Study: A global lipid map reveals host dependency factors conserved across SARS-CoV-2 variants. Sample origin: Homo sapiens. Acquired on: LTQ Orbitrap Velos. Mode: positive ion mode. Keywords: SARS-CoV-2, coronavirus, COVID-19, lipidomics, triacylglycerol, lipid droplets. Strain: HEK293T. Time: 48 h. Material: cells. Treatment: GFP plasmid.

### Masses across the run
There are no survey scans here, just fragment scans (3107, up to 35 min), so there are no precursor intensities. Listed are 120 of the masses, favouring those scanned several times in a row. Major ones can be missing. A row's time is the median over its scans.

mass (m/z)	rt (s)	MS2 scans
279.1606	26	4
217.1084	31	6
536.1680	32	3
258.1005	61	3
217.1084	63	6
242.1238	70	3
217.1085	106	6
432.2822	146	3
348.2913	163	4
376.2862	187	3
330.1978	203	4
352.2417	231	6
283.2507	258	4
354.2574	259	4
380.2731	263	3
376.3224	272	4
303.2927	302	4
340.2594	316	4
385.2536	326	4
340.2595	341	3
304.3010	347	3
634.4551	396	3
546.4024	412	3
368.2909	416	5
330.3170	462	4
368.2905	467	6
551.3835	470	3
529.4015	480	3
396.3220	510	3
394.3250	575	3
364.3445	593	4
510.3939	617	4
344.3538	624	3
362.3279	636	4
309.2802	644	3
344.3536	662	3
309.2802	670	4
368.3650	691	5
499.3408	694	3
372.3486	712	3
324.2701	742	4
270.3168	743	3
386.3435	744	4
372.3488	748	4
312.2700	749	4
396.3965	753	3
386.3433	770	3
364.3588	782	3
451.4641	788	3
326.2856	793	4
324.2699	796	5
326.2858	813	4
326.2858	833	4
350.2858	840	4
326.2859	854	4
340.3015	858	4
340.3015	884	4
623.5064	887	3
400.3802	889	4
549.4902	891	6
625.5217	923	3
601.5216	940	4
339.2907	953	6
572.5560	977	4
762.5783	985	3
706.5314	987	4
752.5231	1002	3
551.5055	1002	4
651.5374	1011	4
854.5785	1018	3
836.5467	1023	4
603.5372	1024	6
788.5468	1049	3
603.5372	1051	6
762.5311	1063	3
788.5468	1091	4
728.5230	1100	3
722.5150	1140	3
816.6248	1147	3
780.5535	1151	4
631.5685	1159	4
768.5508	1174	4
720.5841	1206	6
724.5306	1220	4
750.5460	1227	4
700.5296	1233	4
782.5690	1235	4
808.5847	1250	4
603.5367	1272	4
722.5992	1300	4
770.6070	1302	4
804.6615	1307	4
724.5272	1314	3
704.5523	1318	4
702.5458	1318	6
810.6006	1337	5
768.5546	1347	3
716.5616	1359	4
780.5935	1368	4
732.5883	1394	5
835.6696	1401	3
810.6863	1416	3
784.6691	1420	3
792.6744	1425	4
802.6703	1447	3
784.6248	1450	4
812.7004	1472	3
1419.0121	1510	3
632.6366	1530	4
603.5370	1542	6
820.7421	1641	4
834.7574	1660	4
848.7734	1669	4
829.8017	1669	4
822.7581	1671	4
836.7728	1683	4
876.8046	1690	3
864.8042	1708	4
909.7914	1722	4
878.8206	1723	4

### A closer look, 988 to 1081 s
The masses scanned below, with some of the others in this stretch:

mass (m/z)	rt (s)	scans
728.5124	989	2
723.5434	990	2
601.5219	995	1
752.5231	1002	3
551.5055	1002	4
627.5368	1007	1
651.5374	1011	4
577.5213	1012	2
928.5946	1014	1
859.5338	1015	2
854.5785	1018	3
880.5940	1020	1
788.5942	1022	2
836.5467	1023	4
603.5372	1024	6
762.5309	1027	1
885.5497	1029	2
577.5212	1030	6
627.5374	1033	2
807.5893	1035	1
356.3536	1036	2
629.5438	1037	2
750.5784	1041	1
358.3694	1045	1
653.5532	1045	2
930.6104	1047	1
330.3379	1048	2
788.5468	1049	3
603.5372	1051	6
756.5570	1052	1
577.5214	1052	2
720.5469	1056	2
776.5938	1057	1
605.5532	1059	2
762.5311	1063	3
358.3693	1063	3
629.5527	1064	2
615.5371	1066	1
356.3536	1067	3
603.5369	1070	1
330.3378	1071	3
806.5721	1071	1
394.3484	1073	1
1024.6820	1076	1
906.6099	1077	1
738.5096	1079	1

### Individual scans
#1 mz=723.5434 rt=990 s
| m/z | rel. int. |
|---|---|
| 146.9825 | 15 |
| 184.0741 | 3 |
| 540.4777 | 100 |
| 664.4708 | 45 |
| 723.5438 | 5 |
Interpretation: [M+Na]+ of SM 34:2;O2, C39H77N2O6P. (p = 0.98).
Annotated peaks:
723.5438: precursor
664.4708: C36H68NNaO6P+ (C3H9N lost)
540.4777: C34H63NNaO2+
146.9825: C2H5NaO4P+

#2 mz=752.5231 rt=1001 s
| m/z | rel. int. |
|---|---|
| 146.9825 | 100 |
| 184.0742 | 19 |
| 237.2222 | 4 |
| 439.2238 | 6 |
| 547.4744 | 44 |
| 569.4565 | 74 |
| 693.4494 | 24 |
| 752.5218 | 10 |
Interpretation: C40H76NNaO8P+; most likely C40H76NO8P as [M+Na]+. No structure assigned. (p = 0.98). Class: Glycerophospholipids.
Annotated peaks:
752.5218: precursor
693.4494: C37H67NaO8P+ (C3H9N lost)
547.4744: C35H63O4+
439.2238: C21H37NaO6P+
237.2222: C16H29O+
146.9825: C2H5NaO4P+

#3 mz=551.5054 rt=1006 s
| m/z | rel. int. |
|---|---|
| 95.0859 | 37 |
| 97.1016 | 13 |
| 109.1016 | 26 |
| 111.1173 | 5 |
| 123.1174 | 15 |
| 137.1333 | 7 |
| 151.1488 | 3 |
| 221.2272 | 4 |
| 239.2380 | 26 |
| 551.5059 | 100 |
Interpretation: Ion formula C35H67O4+; adduct and structure open. (p = 1.00). Class: Glycerolipids.
Annotated peaks:
551.5059: precursor
239.2380: C16H31O+
221.2272: C16H29+
151.1488: C11H19+
137.1333: C10H17+
123.1174: C9H15+
111.1173: C8H15+
109.1016: C8H13+
97.1016: C7H13+
95.0859: C7H11+

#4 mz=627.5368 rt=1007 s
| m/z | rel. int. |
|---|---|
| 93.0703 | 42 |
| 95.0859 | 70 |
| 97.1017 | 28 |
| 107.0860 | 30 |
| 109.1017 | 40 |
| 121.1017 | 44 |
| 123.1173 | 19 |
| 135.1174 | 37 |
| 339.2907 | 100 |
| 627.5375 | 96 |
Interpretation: C41H71O4+; most likely C41H72O5 as [M+H-H2O]+. No structure assigned. (p = 0.95). Class: Glycerolipids.
Annotated peaks:
627.5375: precursor
339.2907: C21H39O3+
135.1174: C10H15+
123.1173: C9H15+
121.1017: C9H13+
109.1017: C8H13+
107.0860: C8H11+
97.1017: C7H13+
95.0859: C7H11+
93.0703: C7H9+

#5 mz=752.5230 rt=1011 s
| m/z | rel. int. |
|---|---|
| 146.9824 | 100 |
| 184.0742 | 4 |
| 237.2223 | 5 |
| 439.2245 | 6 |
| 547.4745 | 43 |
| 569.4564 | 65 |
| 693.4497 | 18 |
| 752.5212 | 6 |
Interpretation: C40H76NNaO8P+; most likely C40H76NO8P as [M+Na]+. No structure assigned. (p = 0.98). Class: Glycerophospholipids.
Annotated peaks:
752.5212: precursor
693.4497: C37H67NaO8P+ (C3H9N lost)
547.4745: C35H63O4+
439.2245: C21H37NaO6P+
237.2223: C16H29O+
146.9824: C2H5NaO4P+

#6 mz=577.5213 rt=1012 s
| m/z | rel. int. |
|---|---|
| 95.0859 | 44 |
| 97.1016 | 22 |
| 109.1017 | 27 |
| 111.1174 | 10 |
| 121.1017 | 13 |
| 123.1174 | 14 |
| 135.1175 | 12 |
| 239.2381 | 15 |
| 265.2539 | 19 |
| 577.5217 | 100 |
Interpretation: Ion formula C37H69O4+; adduct and structure open. (p = 1.00). Class: Glycerolipids.
Annotated peaks:
577.5217: precursor
265.2539: C18H33O+
239.2381: C16H31O+
135.1175: C10H15+
123.1174: C9H15+
121.1017: C9H13+
111.1174: C8H15+
109.1017: C8H13+
97.1016: C7H13+
95.0859: C7H11+

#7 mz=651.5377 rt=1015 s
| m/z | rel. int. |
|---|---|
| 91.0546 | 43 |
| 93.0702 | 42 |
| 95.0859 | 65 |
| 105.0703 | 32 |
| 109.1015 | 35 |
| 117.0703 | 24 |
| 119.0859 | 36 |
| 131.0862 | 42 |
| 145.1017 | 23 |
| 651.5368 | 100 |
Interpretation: C43H71O4+; most likely C43H72O5 as [M+H-H2O]+. No structure assigned. (p = 0.95). Class: Glycerolipids.
Annotated peaks:
651.5368: precursor
145.1017: C11H13+
131.0862: C10H11+
119.0859: C9H11+
117.0703: C9H9+
109.1015: C8H13+
105.0703: C8H9+
95.0859: C7H11+
93.0702: C7H9+
91.0546: C7H7+

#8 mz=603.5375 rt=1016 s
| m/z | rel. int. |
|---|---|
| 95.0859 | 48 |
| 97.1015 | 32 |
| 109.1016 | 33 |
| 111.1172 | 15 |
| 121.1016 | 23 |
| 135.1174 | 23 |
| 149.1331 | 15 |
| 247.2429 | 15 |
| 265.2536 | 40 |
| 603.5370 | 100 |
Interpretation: C39H71O4+; most likely C39H72O5 as [M+H-H2O]+. No structure assigned. (p = 0.96). Class: Glycerolipids.
Annotated peaks:
603.5370: precursor
265.2536: C18H33O+
247.2429: C18H31+
149.1331: C11H17+
135.1174: C10H15+
121.1016: C9H13+
111.1172: C8H15+
109.1016: C8H13+
97.1015: C7H13+
95.0859: C7H11+

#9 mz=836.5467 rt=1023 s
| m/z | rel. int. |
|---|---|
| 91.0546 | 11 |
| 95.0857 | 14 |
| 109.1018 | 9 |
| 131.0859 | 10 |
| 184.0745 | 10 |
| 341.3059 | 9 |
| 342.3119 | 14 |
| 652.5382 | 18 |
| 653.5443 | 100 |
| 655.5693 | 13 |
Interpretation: C46H79NO10P+; most likely C46H78NO10P as [M+H]+. No structure assigned. (p = 0.91). Class: Glycerophospholipids.
Annotated peaks:
655.5693: C43H75O4+
341.3059: C21H41O3+
184.0745: C5H15NO4P+
131.0859: C10H11+
109.1018: C8H13+
95.0857: C7H11+
91.0546: C7H7+

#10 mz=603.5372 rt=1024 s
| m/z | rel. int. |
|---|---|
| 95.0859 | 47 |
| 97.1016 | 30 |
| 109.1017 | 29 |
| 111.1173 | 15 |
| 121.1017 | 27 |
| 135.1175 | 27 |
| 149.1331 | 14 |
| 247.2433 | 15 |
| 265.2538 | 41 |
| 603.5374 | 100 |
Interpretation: C39H71O4+; most likely C39H72O5 as [M+H-H2O]+. No structure assigned. (p = 0.96). Class: Glycerolipids.
Annotated peaks:
603.5374: precursor
265.2538: C18H33O+
247.2433: C18H31+
149.1331: C11H17+
135.1175: C10H15+
121.1017: C9H13+
111.1173: C8H15+
109.1017: C8H13+
97.1016: C7H13+
95.0859: C7H11+

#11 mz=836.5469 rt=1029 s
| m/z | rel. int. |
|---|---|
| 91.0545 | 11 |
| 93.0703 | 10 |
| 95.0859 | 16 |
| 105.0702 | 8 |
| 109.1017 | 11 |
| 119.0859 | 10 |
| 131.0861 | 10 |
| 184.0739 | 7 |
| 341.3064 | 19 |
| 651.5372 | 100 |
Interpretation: phosphatidylserine; PS 40:6; C46H78NO10P; [M+H]+.
Annotated peaks:
341.3064: C21H41O3+
131.0861: C10H11+
119.0859: C9H11+
109.1017: C8H13+
105.0702: C8H9+
95.0859: C7H11+
93.0703: C7H9+
91.0545: C7H7+

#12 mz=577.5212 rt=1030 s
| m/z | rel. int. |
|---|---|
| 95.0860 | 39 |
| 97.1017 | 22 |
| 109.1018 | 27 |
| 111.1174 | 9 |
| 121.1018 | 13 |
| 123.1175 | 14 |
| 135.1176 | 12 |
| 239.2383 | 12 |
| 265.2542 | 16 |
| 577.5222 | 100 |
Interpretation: Ion formula C37H69O4+; adduct and structure open. (p = 1.00). Class: Glycerolipids.
Annotated peaks:
577.5222: precursor
265.2542: C18H33O+
239.2383: C16H31O+
135.1176: C10H15+
123.1175: C9H15+
121.1018: C9H13+
111.1174: C8H15+
109.1018: C8H13+
97.1017: C7H13+
95.0860: C7H11+

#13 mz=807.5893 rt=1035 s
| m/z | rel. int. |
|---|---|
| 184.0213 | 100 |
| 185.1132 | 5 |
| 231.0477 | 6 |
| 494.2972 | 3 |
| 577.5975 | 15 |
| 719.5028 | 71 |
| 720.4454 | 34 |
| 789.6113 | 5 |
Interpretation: Best ion formula, uncertain: C42H84N2O10P+. A better scan would help confirm this.

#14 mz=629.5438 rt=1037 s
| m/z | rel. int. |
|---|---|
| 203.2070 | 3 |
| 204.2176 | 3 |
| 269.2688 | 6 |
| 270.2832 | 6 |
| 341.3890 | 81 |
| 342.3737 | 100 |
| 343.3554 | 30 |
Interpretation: Best ion formula, uncertain: C41H71O4+. The selected precursor is its M+2 isotope peak.

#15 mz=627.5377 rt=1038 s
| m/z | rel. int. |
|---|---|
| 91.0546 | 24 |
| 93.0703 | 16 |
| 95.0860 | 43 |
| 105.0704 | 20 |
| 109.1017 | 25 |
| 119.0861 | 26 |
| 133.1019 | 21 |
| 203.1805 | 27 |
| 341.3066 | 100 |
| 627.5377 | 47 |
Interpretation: Best ion formula, uncertain: C41H71O4+.
Annotated peaks:
627.5377: precursor
341.3066: C21H41O3+
203.1805: C15H23+
133.1019: C10H13+
119.0861: C9H11+
109.1017: C8H13+
105.0704: C8H9+
95.0860: C7H11+
93.0703: C7H9+
91.0546: C7H7+

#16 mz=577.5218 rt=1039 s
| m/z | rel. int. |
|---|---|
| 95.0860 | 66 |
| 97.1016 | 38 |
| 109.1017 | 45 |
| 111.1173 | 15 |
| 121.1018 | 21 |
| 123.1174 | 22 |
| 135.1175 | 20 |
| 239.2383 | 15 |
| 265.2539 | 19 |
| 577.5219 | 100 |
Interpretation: Ion formula C37H69O4+; adduct and structure open. (p = 1.00). Class: Glycerolipids.
Annotated peaks:
577.5219: precursor
265.2539: C18H33O+
239.2383: C16H31O+
135.1175: C10H15+
123.1174: C9H15+
121.1018: C9H13+
111.1173: C8H15+
109.1017: C8H13+
97.1016: C7H13+
95.0860: C7H11+

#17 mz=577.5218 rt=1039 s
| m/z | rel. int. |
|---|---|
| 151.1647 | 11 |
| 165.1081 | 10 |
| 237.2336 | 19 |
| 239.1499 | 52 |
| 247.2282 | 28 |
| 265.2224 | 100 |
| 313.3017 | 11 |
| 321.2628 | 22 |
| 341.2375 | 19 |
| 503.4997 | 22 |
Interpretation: Ion formula C37H69O4+; adduct and structure open. A better scan would help confirm this. Much of the strong signal is not assigned to this ion.

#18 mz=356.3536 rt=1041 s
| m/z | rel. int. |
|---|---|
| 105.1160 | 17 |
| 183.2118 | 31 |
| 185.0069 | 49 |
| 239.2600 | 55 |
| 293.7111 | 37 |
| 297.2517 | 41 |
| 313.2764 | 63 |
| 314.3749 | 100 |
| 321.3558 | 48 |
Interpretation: Ion formula C22H46NO2+; adduct and structure open. Much of the strong signal is not assigned to this ion.

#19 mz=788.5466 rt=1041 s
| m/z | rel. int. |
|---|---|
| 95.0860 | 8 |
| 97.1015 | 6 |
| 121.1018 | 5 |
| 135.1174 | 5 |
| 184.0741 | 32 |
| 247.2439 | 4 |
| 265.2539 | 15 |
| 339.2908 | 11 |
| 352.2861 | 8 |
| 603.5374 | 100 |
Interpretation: phosphatidylserine; PS 36:2; C42H78NO10P; [M+H]+.
Annotated peaks:
603.5374: C39H71O4+
352.2861: C21H38NO3+
339.2908: C21H39O3+
265.2539: C18H33O+
135.1174: C10H15+
121.1018: C9H13+
97.1015: C7H13+
95.0860: C7H11+

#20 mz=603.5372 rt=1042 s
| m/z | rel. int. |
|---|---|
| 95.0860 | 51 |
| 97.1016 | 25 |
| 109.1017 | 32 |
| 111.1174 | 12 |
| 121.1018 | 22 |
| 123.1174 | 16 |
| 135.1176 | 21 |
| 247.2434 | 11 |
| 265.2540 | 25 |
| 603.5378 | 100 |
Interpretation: Ion formula C39H71O4+; adduct and structure open. (p = 1.00). Class: Glycerolipids.
Annotated peaks:
603.5378: precursor
265.2540: C18H33O+
247.2434: C18H31+
135.1176: C10H15+
123.1174: C9H15+
121.1018: C9H13+
111.1174: C8H15+
109.1017: C8H13+
97.1016: C7H13+
95.0860: C7H11+

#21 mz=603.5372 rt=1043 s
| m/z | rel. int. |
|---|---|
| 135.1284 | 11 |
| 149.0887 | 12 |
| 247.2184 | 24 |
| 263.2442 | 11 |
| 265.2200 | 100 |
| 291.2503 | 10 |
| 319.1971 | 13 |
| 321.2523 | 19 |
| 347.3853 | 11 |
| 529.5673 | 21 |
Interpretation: Best ion formula, uncertain: C39H71O4+. A better scan would help confirm this. Much of the strong signal is not assigned to this ion.

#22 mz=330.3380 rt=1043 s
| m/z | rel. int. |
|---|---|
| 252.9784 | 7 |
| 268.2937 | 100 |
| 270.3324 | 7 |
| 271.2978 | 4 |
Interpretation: Best ion formula, uncertain: C20H44NO2+. Much of the strong signal is not assigned to this ion.

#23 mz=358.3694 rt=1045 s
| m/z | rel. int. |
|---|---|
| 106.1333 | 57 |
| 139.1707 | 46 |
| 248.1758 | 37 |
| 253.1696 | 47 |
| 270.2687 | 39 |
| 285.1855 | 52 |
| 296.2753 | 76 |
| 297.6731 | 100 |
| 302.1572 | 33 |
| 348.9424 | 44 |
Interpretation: Best ion formula, uncertain: C22H48NO2+. Much of the strong signal is not assigned to this ion.

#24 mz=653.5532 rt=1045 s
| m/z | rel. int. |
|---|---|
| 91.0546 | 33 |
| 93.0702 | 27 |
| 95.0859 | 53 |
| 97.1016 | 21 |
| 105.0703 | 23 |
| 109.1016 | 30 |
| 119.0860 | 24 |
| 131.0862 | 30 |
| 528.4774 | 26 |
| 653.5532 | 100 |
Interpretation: Ion formula C43H73O4+; adduct and structure open. (p = 0.98). Class: Glycerolipids.
Annotated peaks:
653.5532: precursor
131.0862: C10H11+
119.0860: C9H11+
109.1016: C8H13+
105.0703: C8H9+
97.1016: C7H13+
95.0859: C7H11+
93.0702: C7H9+
91.0546: C7H7+

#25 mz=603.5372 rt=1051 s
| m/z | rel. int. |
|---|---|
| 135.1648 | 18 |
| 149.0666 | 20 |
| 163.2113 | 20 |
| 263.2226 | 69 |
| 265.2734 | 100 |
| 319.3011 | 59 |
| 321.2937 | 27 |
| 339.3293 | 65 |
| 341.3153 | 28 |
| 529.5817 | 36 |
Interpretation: Best ion formula, uncertain: C39H71O4+. Much of the strong signal is not assigned to this ion.

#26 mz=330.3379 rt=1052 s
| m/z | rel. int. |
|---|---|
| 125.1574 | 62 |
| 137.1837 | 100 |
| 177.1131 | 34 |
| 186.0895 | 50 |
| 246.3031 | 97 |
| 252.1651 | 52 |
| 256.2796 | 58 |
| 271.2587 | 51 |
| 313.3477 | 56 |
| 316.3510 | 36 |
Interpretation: Best ion formula, uncertain: C20H44NO2+. Much of the strong signal is not assigned to this ion.

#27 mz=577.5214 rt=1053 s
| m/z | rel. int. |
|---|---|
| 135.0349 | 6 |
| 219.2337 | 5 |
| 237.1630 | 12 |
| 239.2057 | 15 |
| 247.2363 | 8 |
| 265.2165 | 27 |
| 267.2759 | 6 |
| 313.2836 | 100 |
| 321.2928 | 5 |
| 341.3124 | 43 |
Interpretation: Best ion formula, uncertain: C37H69O4+. Much of the strong signal is not assigned to this ion.

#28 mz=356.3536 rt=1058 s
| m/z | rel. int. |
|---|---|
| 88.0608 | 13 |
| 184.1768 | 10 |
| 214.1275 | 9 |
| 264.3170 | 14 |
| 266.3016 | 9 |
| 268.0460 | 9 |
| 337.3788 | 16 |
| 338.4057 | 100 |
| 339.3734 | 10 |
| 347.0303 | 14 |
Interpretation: Ion formula C22H46NO2+; adduct and structure open. Much of the strong signal is not assigned to this ion.

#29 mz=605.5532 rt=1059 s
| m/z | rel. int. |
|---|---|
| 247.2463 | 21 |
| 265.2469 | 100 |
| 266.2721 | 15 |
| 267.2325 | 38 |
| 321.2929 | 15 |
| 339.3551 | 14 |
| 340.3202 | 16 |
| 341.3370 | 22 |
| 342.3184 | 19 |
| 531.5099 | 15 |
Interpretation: Best ion formula, uncertain: C39H73O4+. A better scan would help confirm this. Much of the strong signal is not assigned to this ion.

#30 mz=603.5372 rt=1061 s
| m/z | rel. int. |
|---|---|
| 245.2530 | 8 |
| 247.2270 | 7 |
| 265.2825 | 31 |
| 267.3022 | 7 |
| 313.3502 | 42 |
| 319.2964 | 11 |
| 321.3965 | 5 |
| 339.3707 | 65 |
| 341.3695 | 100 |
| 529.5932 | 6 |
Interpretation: Best ion formula, uncertain: C39H71O4+. Much of the strong signal is not assigned to this ion.

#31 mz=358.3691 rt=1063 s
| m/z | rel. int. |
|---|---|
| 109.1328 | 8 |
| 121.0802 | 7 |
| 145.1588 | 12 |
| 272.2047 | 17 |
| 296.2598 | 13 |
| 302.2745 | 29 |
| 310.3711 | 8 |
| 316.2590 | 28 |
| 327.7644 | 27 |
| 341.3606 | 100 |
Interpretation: Ion formula C22H48NO2+; adduct and structure open. Much of the strong signal is not assigned to this ion.

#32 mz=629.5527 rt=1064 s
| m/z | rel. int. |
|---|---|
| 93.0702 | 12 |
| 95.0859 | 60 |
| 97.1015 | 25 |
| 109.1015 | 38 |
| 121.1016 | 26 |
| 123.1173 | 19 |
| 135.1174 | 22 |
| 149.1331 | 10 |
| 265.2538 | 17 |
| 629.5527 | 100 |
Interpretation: Best ion formula, uncertain: C41H73O4+.
Annotated peaks:
629.5527: precursor
265.2538: C18H33O+
149.1331: C11H17+
135.1174: C10H15+
123.1173: C9H15+
121.1016: C9H13+
109.1015: C8H13+
97.1015: C7H13+
95.0859: C7H11+
93.0702: C7H9+

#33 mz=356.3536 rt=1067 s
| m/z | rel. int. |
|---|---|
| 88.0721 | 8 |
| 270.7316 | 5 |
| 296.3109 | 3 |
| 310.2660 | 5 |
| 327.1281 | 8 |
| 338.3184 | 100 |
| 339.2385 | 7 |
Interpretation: Ion formula C22H46NO2+; adduct and structure open. A better scan would help confirm this. (p = 0.91)

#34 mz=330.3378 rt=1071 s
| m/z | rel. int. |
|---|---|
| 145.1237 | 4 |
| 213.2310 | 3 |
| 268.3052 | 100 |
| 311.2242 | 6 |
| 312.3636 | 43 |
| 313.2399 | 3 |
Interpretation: Best ion formula, uncertain: C20H44NO2+. Much of the strong signal is not assigned to this ion.

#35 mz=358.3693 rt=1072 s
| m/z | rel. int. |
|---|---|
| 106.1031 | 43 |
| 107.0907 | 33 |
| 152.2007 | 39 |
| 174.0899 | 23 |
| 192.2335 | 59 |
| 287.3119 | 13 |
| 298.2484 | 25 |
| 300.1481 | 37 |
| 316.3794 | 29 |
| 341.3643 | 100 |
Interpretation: Best ion formula, uncertain: C22H48NO2+.

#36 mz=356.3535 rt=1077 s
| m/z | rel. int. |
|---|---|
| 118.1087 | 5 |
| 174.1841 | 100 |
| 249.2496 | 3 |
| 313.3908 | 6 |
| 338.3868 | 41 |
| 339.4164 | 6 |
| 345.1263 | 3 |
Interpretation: Best ion formula, uncertain: C22H46NO2+.

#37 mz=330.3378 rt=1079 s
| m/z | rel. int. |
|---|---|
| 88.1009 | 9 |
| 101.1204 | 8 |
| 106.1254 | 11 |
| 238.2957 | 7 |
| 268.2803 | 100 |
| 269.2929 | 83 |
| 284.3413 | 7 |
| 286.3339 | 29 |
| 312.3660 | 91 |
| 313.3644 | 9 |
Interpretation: Best ion formula, uncertain: C20H44NO2+. Much of the strong signal is not assigned to this ion.

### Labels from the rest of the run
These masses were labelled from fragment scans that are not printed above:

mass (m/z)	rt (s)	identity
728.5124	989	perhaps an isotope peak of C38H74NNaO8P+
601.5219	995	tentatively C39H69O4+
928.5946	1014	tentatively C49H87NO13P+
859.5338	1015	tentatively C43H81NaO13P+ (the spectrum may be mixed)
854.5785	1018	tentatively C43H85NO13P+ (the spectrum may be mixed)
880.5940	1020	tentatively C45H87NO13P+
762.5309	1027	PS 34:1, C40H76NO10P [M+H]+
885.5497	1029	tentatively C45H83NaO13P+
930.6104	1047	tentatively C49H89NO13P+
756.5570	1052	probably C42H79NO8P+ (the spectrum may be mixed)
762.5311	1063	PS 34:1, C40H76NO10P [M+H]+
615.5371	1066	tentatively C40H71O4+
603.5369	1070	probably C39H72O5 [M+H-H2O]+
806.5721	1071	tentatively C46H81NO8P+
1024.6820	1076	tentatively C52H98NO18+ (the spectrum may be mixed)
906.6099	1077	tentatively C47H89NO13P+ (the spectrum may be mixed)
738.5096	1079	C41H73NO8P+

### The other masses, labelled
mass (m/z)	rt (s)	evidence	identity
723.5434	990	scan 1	SM 34:2;O2, C39H77N2O6P [M+Na]+
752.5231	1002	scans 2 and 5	probably C40H76NO8P [M+Na]+
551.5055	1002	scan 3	C35H67O4+
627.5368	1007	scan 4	probably C41H72O5 [M+H-H2O]+
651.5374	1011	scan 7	probably C43H72O5 [M+H-H2O]+
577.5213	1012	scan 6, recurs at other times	C37H69O4+ (perhaps background, or a peak's tail)
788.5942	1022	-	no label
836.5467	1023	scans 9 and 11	PS 40:6, C46H78NO10P [M+H]+
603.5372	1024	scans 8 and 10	probably C39H72O5 [M+H-H2O]+
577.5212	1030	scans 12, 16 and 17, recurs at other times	C37H69O4+ (perhaps background, or a peak's tail)
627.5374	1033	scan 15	tentatively C41H71O4+
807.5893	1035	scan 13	tentatively C42H84N2O10P+
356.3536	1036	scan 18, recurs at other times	probably C22H46NO2+ (the spectrum may be mixed) (perhaps background, or a peak's tail)
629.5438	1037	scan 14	perhaps an isotope peak of C41H71O4+
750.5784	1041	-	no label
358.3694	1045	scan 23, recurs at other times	tentatively C22H48NO2+ (the spectrum may be mixed) (perhaps background, or a peak's tail)
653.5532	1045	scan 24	C43H73O4+
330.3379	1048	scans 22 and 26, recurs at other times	tentatively C20H44NO2+ (the spectrum may be mixed) (perhaps background, or a peak's tail)
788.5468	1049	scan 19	PS 36:2, C42H78NO10P [M+H]+
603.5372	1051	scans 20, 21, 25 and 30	C39H71O4+
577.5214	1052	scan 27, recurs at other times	tentatively C37H69O4+ (the spectrum may be mixed) (perhaps background, or a peak's tail)
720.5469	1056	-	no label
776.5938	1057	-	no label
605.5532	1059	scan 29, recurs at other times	tentatively C39H73O4+ (the spectrum may be mixed) (perhaps background, or a peak's tail)
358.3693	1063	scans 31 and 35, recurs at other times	probably C22H48NO2+ (the spectrum may be mixed) (perhaps background, or a peak's tail)
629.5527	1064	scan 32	tentatively C41H73O4+
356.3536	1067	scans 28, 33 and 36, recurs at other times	probably C22H46NO2+ (the spectrum may be mixed) (perhaps background, or a peak's tail)
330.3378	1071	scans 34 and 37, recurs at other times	tentatively C20H44NO2+ (the spectrum may be mixed) (perhaps background, or a peak's tail)
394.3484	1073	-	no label